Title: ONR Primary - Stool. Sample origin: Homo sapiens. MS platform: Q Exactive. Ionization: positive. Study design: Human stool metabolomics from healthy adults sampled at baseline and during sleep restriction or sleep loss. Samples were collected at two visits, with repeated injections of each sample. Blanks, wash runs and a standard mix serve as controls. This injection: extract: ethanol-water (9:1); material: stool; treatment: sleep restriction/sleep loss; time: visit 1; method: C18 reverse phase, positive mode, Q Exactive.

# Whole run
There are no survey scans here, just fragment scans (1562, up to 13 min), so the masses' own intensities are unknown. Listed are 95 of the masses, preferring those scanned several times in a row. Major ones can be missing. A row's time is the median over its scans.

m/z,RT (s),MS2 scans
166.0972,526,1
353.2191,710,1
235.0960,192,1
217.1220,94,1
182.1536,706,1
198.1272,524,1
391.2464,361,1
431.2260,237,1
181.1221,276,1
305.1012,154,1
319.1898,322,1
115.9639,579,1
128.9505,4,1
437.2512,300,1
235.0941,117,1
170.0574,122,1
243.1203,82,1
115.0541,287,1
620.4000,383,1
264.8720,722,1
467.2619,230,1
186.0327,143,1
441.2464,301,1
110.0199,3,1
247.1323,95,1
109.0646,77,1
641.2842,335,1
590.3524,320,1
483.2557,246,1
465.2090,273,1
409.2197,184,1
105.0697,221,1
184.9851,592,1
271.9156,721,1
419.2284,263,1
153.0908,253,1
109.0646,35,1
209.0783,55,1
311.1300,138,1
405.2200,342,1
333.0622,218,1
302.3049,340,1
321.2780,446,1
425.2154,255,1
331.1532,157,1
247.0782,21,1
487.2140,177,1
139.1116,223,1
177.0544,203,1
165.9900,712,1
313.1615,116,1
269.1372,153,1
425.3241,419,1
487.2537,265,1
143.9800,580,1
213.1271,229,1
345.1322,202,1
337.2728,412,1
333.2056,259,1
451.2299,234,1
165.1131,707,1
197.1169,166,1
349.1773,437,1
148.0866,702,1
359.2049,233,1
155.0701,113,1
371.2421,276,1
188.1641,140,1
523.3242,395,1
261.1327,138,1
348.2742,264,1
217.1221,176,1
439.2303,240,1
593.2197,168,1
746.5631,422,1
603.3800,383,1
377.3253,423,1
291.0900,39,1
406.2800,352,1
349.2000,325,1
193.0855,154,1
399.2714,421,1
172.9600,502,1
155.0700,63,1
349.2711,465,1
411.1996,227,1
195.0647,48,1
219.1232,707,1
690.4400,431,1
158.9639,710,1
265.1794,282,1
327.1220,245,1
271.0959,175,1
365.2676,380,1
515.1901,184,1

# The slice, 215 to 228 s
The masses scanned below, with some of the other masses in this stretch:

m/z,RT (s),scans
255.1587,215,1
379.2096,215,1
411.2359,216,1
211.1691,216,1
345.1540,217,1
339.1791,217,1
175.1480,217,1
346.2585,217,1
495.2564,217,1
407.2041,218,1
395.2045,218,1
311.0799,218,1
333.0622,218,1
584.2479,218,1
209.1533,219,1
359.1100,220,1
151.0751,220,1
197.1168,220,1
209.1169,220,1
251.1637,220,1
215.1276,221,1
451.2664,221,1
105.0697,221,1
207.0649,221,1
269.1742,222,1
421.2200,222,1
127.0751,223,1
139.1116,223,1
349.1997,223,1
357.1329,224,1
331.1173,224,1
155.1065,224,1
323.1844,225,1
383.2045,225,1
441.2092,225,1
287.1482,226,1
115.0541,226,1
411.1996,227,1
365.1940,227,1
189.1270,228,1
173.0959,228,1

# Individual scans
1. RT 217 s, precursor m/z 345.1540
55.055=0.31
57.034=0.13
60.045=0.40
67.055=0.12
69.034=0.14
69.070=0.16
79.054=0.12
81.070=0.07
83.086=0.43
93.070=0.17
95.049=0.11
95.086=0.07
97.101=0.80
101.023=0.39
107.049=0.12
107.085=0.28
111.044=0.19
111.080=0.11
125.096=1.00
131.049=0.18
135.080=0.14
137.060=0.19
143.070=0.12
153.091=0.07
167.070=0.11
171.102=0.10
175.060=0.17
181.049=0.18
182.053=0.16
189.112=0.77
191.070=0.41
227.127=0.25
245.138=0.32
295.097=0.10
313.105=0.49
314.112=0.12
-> Best ion formula, uncertain: C16H25O8+.
Annotated peaks: 245.138: C12H21O5+; 227.127: C12H19O4+; 189.112: C9H17O4+; 181.049: C9H9O4+; 175.060: C7H11O5+; 171.102: C9H15O3+; 167.070: C9H11O3+; 153.091: C9H13O2+; 143.070: C7H11O3+; 137.060: C8H9O2+; 131.049: C9H7O+; 111.080: C7H11O+; 111.044: C6H7O2+; 107.085: C8H11+; 107.049: C7H7O+; 101.023: C4H5O3+; 97.101: C7H13+; 95.086: C7H11+; 95.049: C6H7O+; 93.070: C7H9+; 83.086: C6H11+; 81.070: C6H9+; 79.054: C6H7+; 69.070: C5H9+; 69.034: C4H5O+; 67.055: C5H7+; 57.034: C3H5O+; 55.055: C4H7+

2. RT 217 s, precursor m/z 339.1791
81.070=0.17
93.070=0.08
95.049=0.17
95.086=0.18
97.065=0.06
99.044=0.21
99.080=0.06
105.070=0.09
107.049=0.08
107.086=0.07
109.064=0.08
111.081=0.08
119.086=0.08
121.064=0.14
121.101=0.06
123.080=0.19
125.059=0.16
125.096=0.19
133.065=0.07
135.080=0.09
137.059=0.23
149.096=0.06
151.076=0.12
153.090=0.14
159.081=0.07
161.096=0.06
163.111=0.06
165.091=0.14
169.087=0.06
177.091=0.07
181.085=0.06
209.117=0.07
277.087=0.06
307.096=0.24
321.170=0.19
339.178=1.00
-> Best ion formula, uncertain: C18H27O6+. This ion alone may not settle the call.
Annotated peaks: 339.178: precursor; 321.170: C18H25O5+ (H2O lost); 209.117: C12H17O3+; 181.085: C10H13O3+; 177.091: C11H13O2+; 169.087: C9H13O3+; 165.091: C10H13O2+; 163.111: C11H15O+; 161.096: C11H13O+; 159.081: C11H11O+; 153.090: C9H13O2+; 149.096: C10H13O+; 137.059: C8H9O2+; 133.065: C9H9O+; 125.059: C7H9O2+; 121.064: C8H9O+; 119.086: C9H11+; 111.081: C7H11O+; 109.064: C7H9O+; 107.086: C8H11+; 107.049: C7H7O+; 105.070: C8H9+; 99.080: C6H11O+; 99.044: C5H7O2+; 97.065: C6H9O+; 95.086: C7H11+; 95.049: C6H7O+; 93.070: C7H9+; 81.070: C6H9+

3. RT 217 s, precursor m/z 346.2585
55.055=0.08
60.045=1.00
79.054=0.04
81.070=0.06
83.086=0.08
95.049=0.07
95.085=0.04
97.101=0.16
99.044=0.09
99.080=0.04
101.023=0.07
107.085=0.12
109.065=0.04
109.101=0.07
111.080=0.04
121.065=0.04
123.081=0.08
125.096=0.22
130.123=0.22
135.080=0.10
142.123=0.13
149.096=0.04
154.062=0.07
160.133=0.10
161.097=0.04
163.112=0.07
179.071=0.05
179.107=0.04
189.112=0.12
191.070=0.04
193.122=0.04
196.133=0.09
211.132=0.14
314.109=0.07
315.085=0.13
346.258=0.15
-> Best ion formula, uncertain: C18H36NO5+.
Annotated peaks: 346.258: precursor; 189.112: C9H17O4+; 179.107: C11H15O2+; 163.112: C11H15O+; 161.097: C11H13O+; 160.133: C8H18NO2+; 142.123: C8H16NO+; 130.123: C7H16NO+; 121.065: C8H9O+; 109.101: C8H13+; 109.065: C7H9O+; 107.085: C8H11+; 101.023: C4H5O3+; 99.080: C6H11O+; 99.044: C5H7O2+; 97.101: C7H13+; 95.085: C7H11+; 95.049: C6H7O+; 83.086: C6H11+; 81.070: C6H9+; 79.054: C6H7+; 60.045: C2H6NO+; 55.055: C4H7+

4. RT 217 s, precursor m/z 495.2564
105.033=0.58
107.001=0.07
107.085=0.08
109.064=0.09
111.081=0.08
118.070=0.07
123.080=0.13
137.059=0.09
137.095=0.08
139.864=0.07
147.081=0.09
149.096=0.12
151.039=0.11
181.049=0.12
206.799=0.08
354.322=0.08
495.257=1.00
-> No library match. No formula scored well. Small ions: 149.096 C10H13O+, 109.064 C7H9O+, 107.085 C8H11+.

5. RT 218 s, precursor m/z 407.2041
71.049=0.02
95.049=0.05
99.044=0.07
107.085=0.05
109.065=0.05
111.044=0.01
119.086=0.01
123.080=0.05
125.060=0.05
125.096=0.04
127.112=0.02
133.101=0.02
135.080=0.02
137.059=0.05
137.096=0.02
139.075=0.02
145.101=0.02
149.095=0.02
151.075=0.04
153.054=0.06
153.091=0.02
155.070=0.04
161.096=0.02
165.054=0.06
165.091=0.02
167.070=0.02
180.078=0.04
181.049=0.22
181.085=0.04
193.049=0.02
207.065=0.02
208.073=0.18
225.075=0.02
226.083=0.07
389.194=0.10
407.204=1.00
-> Likely formula C20H32O7 ([M+Na]+, ion C20H32NaO7+). A better scan would help confirm this.
Annotated peaks: 407.204: precursor; 389.194: C20H30NaO6+ (H2O lost); 226.083: C11H14O5+•; 225.075: C11H13O5+; 208.073: C11H12O4+•; 207.065: C11H11O4+; 193.049: C10H9O4+; 181.049: C9H9O4+; 180.078: C10H12O3+•; 167.070: C9H11O3+; 165.091: C10H13O2+; 165.054: C9H9O3+; 161.096: C11H13O+; 155.070: C8H11O3+; 153.091: C9H13O2+; 153.054: C8H9O3+; 151.075: C9H11O2+; 149.095: C10H13O+; 145.101: C11H13+; 139.075: C8H11O2+; 137.096: C9H13O+; 137.059: C8H9O2+; 133.101: C10H13+; 127.112: C8H15O+; 125.060: C7H9O2+; 119.086: C9H11+; 111.044: C6H7O2+; 109.065: C7H9O+; 107.085: C8H11+; 99.044: C5H7O2+; 95.049: C6H7O+; 71.049: C4H7O+

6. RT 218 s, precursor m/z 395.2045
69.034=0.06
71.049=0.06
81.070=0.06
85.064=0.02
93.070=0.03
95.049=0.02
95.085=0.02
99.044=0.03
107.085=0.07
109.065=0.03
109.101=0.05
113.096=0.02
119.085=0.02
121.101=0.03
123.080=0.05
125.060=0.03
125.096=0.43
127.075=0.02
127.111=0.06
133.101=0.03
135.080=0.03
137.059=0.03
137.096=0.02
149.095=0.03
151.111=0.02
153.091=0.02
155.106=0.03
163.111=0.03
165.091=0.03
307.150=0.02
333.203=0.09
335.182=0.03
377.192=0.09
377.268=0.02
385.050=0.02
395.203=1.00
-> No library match. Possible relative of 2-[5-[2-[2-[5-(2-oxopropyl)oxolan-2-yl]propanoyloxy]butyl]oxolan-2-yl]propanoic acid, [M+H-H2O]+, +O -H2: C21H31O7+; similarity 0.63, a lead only. Candidate ion formulas, none certain: C21H31O7+ 0.76. Top candidate: [M+H]+ of C21H30O7. Assuming C21H31O7+: fragment formulas: 165.091 C10H13O2+, 163.111 C11H15O+, 155.106 C9H15O2+, 153.091 C9H13O2+, 151.111 C10H15O+, 149.095 C10H13O+, 137.096 C9H13O+, 137.059 C8H9O2+, 133.101 C10H13+, 127.111 C8H15O+, 127.075 C7H11O2+, 125.060 C7H9O2+, 119.085 C9H11+, 113.096 C7H13O+, 109.101 C8H13+, 109.065 C7H9O+, 107.085 C8H11+, 99.044 C5H7O2+, 95.085 C7H11+, 95.049 C6H7O+, 93.070 C7H9+, 85.064 C5H9O+, 81.070 C6H9+, 71.049 C4H7O+, 69.034 C4H5O+.

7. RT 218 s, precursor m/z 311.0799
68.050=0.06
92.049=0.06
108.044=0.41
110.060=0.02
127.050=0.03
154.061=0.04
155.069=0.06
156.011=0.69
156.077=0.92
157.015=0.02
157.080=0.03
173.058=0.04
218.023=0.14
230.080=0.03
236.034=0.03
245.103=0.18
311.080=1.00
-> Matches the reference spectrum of Sulfadimethoxine. Formula C12H14N4O4S, ion [M+H]+, structure COc1cc(NS(=O)(=O)c2ccc(N)cc2)nc(OC)n1. The spectrum does not separate it from Sulfadoxine (COc1ncnc(NS(=O)(=O)c2ccc(N)cc2)c1OC). Belongs to Benzenoids > Benzene and substituted derivatives.
Annotated peaks: 311.080: precursor; 245.103: C12H13N4O2+ (H2O2S lost); 218.023: C6H8N3O4S+ (C6H7N lost); 156.077: C6H10N3O2+; 156.011: C6H6NO2S+; 154.061: C6H8N3O2+; 127.050: C5H7N2O2+; 110.060: C6H8NO+; 108.044: C6H6NO+; 92.049: C6H6N+

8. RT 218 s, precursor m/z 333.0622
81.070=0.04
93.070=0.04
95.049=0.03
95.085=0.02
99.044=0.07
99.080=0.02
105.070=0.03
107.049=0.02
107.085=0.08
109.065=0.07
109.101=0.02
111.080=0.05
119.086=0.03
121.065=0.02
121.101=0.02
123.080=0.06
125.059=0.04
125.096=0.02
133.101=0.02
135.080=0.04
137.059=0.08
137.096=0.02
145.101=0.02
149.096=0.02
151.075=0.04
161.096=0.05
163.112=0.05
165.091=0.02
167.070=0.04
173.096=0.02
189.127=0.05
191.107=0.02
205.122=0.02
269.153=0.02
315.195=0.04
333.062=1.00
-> Comes out with scan 7, and the two masses fit one molecule, C12H14N4O4S, as [M+H]+ there and [M+Na]+ here. Likely Sulfadimethoxine, COc1cc(NS(=O)(=O)c2ccc(N)cc2)nc(OC)n1 (C12H14N4O4S, [M+Na]+). A better scan would help confirm this.
Annotated peaks: 333.062: precursor; 167.070: C9H11O3+; 165.091: C10H13O2+; 151.075: C9H11O2+; 149.096: C10H13O+; 137.096: C9H13O+; 137.059: C8H9O2+; 133.101: C10H13+; 125.059: C7H9O2+; 121.065: C8H9O+; 119.086: C9H11+; 111.080: C7H11O+; 109.101: C8H13+; 109.065: C7H9O+; 107.085: C8H11+; 107.049: C7H7O+; 105.070: C8H9+; 99.080: C6H11O+; 99.044: C5H7O2+; 95.085: C7H11+; 95.049: C6H7O+; 93.070: C7H9+; 81.070: C6H9+
Chance of each structure for C12H14N4O4S [M+Na]+: 0.81 Sulfadimethoxine, COc1cc(NS(=O)(=O)c2ccc(N)cc2)nc(OC)n1; 0.19 not listed

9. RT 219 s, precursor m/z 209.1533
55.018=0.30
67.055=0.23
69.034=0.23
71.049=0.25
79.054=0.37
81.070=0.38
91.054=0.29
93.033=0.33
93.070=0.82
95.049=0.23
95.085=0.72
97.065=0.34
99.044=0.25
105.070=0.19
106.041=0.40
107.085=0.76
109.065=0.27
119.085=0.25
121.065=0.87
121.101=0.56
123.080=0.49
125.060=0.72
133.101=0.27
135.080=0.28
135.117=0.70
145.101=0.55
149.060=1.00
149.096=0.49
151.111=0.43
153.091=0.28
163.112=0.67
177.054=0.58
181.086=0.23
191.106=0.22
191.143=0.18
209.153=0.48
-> Likely formula C13H20O2 ([M+H]+, ion C13H21O2+).
Annotated peaks: 209.153: precursor; 191.143: C13H19O+ (H2O lost); 163.112: C11H15O+ (C2H6O lost); 153.091: C9H13O2+ (C4H8 lost); 151.111: C10H15O+ (C3H6O lost); 149.096: C10H13O+ (C3H8O lost); 145.101: C11H13+; 135.117: C10H15+ (C3H6O2 lost); 133.101: C10H13+ (C3H8O2 lost); 125.060: C7H9O2+ (C6H12 lost); 121.065: C8H9O+ (C5H12O lost); 119.085: C9H11+ (C4H10O2 lost); 109.065: C7H9O+; 107.085: C8H11+; 106.041: C7H6O+•; 105.070: C8H9+; 99.044: C5H7O2+; 97.065: C6H9O+; 95.085: C7H11+; 95.049: C6H7O+; 93.070: C7H9+; 93.033: C6H5O+; 91.054: C7H7+; 81.070: C6H9+; 79.054: C6H7+; 71.049: C4H7O+; 69.034: C4H5O+; 67.055: C5H7+; 55.018: C3H3O+

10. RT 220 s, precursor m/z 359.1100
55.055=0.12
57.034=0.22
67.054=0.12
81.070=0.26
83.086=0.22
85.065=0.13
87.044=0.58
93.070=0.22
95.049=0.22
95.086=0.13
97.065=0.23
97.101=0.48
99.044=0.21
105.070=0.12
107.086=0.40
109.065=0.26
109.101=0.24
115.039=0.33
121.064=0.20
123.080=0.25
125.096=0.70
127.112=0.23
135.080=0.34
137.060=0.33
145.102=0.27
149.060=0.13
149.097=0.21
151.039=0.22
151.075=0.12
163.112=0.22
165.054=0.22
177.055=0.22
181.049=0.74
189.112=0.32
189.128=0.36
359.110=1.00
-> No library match. No formula scored well. Small ions: 163.112 C11H15O+, 145.102 C11H13+, 127.112 C8H15O+, 121.064 C8H9O+, 115.039 C5H7O3+, 109.101 C8H13+, 109.065 C7H9O+, 107.086 C8H11+, 105.070 C8H9+, 99.044 C5H7O2+, 97.101 C7H13+, 97.065 C6H9O+, 95.086 C7H11+, 95.049 C6H7O+, 93.070 C7H9+, 87.044 C4H7O2+, 85.065 C5H9O+, 83.086 C6H11+, 81.070 C6H9+, 67.054 C5H7+, 57.034 C3H5O+, 55.055 C4H7+.

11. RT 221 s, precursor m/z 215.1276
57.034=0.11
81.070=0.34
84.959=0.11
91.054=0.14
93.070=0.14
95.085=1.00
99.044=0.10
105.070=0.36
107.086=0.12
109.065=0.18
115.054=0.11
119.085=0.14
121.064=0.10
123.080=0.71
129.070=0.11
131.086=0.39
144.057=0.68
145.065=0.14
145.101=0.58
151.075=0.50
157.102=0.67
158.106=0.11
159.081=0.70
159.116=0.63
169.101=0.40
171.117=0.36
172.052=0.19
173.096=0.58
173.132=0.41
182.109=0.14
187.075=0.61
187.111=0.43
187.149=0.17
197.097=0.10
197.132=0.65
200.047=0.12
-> Best ion formula, uncertain: C11H19O4+.

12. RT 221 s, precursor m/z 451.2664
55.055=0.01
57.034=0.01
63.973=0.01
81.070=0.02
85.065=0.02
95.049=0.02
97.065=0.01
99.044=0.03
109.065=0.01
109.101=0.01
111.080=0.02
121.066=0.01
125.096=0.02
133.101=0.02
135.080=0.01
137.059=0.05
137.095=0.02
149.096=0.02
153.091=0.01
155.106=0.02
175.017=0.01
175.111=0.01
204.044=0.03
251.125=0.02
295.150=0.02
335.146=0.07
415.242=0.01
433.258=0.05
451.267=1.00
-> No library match. No formula scored well. Small ions: 153.091 C9H13O2+, 149.096 C10H13O+, 133.101 C10H13+, 111.080 C7H11O+, 109.101 C8H13+, 109.065 C7H9O+, 99.044 C5H7O2+, 97.065 C6H9O+, 95.049 C6H7O+, 85.065 C5H9O+, 81.070 C6H9+.

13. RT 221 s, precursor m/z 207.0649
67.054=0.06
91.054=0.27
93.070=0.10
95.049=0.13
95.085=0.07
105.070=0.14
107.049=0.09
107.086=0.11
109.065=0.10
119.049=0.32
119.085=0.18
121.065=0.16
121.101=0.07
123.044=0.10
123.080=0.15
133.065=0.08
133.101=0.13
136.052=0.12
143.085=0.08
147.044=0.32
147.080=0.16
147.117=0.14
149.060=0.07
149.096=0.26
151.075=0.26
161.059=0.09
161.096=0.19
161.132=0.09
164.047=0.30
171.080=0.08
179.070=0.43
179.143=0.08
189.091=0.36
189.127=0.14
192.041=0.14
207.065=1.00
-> Likely formula C11H10O4 ([M+H]+, ion C11H11O4+).
Annotated peaks: 207.065: precursor; 192.041: C10H8O4+•; 179.070: C10H11O3+ (CO lost); 164.047: C9H8O3+•; 161.059: C10H9O2+ (CH2O2 lost); 151.075: C9H11O2+ (C2O2 lost); 149.060: C9H9O2+ (C2H2O2 lost); 147.044: C9H7O2+ (C2H4O2 lost); 136.052: C8H8O2+•; 133.065: C9H9O+ (C2H2O3 lost); 123.044: C7H7O2+ (C4H4O2 lost); 121.065: C8H9O+ (C3H2O3 lost); 119.085: C9H11+ (C2O4 lost); 119.049: C8H7O+ (C3H4O3 lost); 109.065: C7H9O+ (C4H2O3 lost); 107.086: C8H11+ (C3O4 lost); 107.049: C7H7O+; 105.070: C8H9+; 95.049: C6H7O+; 93.070: C7H9+; 91.054: C7H7+; 67.054: C5H7+

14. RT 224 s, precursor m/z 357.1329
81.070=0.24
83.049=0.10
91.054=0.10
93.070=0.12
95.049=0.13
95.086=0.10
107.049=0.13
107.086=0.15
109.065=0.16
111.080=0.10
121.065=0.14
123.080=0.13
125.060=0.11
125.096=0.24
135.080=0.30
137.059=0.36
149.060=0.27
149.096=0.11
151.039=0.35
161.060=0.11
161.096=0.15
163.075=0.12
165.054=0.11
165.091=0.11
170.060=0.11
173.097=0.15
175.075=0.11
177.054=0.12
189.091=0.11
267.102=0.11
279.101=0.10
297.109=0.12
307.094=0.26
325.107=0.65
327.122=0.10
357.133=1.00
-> Likely formula C20H20O6 ([M+H]+, ion C20H21O6+).
Annotated peaks: 357.133: precursor; 327.122: C19H19O5+ (CH2O lost); 325.107: C19H17O5+ (CH4O lost); 279.101: C18H15O3+ (C2H6O3 lost); 189.091: C12H13O2+; 177.054: C10H9O3+; 175.075: C11H11O2+; 173.097: C12H13O+; 165.091: C10H13O2+; 165.054: C9H9O3+; 163.075: C10H11O2+; 161.096: C11H13O+; 161.060: C10H9O2+; 151.039: C8H7O3+; 149.096: C10H13O+; 149.060: C9H9O2+; 137.059: C8H9O2+; 125.060: C7H9O2+; 121.065: C8H9O+; 111.080: C7H11O+; 109.065: C7H9O+; 107.086: C8H11+; 107.049: C7H7O+; 95.086: C7H11+; 95.049: C6H7O+; 93.070: C7H9+; 91.054: C7H7+; 83.049: C5H7O+; 81.070: C6H9+
Chance of each structure for C20H20O6 [M+H]+: 0.21 Denudanolide A, C=CCC1=CC2(OC)OC(=O)C(C1=O)C(c1ccc3c(c1)OCO3)C2C; 0.79 not listed

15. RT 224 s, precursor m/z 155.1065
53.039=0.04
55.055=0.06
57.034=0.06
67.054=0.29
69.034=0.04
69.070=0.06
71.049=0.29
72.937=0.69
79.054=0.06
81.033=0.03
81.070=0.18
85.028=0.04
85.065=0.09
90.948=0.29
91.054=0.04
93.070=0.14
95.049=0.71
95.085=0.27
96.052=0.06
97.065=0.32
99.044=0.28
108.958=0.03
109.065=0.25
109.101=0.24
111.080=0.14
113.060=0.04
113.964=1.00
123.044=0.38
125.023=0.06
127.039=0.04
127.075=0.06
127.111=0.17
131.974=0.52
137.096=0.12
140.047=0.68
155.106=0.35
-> Likely formula C9H14O2 ([M+H]+, ion C9H15O2+).

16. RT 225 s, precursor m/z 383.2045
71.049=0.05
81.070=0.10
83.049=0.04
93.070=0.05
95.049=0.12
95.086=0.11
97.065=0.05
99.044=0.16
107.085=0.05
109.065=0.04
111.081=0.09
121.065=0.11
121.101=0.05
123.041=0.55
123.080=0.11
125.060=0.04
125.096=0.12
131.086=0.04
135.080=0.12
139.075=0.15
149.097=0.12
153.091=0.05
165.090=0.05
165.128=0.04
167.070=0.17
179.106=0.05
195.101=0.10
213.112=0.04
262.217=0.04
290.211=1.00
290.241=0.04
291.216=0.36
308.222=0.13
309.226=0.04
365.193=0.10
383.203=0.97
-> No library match. No formula scored well. Small ions: 149.097 C10H13O+, 139.075 C8H11O2+, 121.065 C8H9O+, 111.081 C7H11O+, 99.044 C5H7O2+, 97.065 C6H9O+, 95.086 C7H11+, 95.049 C6H7O+, 93.070 C7H9+, 81.070 C6H9+.

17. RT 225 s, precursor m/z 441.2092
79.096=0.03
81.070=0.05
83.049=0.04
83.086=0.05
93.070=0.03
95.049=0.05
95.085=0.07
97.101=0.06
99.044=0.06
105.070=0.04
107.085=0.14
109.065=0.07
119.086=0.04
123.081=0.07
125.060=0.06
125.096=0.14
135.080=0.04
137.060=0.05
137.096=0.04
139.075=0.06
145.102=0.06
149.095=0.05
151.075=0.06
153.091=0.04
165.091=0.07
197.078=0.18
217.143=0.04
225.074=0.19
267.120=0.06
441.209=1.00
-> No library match. Candidate ion formulas, none certain: C20H34NaO9+ 0.14. Small ions: 165.091 C10H13O2+, 153.091 C9H13O2+, 151.075 C9H11O2+, 139.075 C8H11O2+, 137.096 C9H13O+, 137.060 C8H9O2+, 125.060 C7H9O2+, 119.086 C9H11+, 109.065 C7H9O+, 107.085 C8H11+, 105.070 C8H9+, 99.044 C5H7O2+, 97.101 C7H13+, 95.085 C7H11+, 95.049 C6H7O+, 93.070 C7H9+, 83.086 C6H11+, 83.049 C5H7O+, 81.070 C6H9+.

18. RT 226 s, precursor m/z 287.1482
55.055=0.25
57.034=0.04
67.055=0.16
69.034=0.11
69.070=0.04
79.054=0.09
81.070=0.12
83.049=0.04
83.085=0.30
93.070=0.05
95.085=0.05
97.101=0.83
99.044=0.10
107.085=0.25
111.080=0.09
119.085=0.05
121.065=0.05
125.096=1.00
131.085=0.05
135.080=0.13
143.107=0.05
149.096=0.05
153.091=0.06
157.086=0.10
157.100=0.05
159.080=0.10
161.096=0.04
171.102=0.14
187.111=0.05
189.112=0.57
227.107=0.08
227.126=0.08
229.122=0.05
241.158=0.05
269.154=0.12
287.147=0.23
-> Likely formula C14H22O6 ([M+H]+, ion C14H23O6+).
Annotated peaks: 287.147: precursor; 189.112: C9H17O4+ (C5H6O2 lost); 187.111: C13H15O+; 171.102: C9H15O3+; 161.096: C11H13O+; 159.080: C11H11O+; 157.100: C12H13+; 157.086: C8H13O3+; 153.091: C9H13O2+; 149.096: C10H13O+; 143.107: C8H15O2+; 131.085: C10H11+; 121.065: C8H9O+; 119.085: C9H11+; 111.080: C7H11O+; 107.085: C8H11+; 99.044: C5H7O2+; 97.101: C7H13+; 95.085: C7H11+; 93.070: C7H9+; 83.085: C6H11+; 83.049: C5H7O+; 81.070: C6H9+; 79.054: C6H7+; 69.070: C5H9+; 69.034: C4H5O+; 67.055: C5H7+; 57.034: C3H5O+; 55.055: C4H7+

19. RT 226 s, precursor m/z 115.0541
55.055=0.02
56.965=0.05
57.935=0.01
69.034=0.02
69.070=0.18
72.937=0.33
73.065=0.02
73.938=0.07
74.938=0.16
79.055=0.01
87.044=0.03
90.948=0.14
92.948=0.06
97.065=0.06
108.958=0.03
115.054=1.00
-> Best ion formula, uncertain: C9H7+. This ion alone may not settle the call.

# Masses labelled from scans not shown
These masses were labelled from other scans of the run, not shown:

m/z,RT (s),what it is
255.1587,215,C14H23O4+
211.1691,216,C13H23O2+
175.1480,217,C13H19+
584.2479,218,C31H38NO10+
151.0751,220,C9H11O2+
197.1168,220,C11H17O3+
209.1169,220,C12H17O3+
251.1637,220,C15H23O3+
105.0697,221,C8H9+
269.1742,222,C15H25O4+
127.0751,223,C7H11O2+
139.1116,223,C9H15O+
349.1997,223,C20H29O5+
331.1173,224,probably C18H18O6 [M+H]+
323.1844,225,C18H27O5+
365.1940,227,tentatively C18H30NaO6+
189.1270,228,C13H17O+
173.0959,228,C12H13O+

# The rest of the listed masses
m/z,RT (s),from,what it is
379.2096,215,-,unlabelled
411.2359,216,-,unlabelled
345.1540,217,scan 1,tentatively C16H25O8+
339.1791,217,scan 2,"tentatively C18H27O6+, in a PEG-type series, so probably a contaminant"
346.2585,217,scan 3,tentatively C18H36NO5+
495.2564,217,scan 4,unlabelled
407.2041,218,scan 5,probably C20H32O7 [M+Na]+
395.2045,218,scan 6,unlabelled
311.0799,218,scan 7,"putatively Sulfadimethoxine or an isomer, C12H14N4O4S [M+H]+, often an added standard"
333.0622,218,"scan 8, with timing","probably [M+Na]+ of the molecule that gives 311.0799 (putatively Sulfadimethoxine or an isomer), often an added standard"
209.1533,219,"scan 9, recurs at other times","probably C13H20O2 [M+H]+ (perhaps background, or a peak's tail)"
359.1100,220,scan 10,unlabelled
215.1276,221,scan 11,tentatively C11H19O4+
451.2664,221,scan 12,unlabelled
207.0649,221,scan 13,probably C11H10O4 [M+H]+
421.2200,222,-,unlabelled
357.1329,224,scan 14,probably C20H20O6 [M+H]+
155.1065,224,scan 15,probably C9H14O2 [M+H]+
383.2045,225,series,"probably an ethoxylated polymer, one of a series with steps of C2H4O"
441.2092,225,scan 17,unlabelled
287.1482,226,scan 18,probably C14H22O6 [M+H]+
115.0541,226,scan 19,tentatively C9H7+
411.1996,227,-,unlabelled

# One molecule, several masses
- At 218 s, 2 masses probably come from one molecule, putatively Sulfadimethoxine or an isomer (C12H14N4O4S), often an added standard: 311.0799 [M+H]+ and 333.0622 [M+Na]+.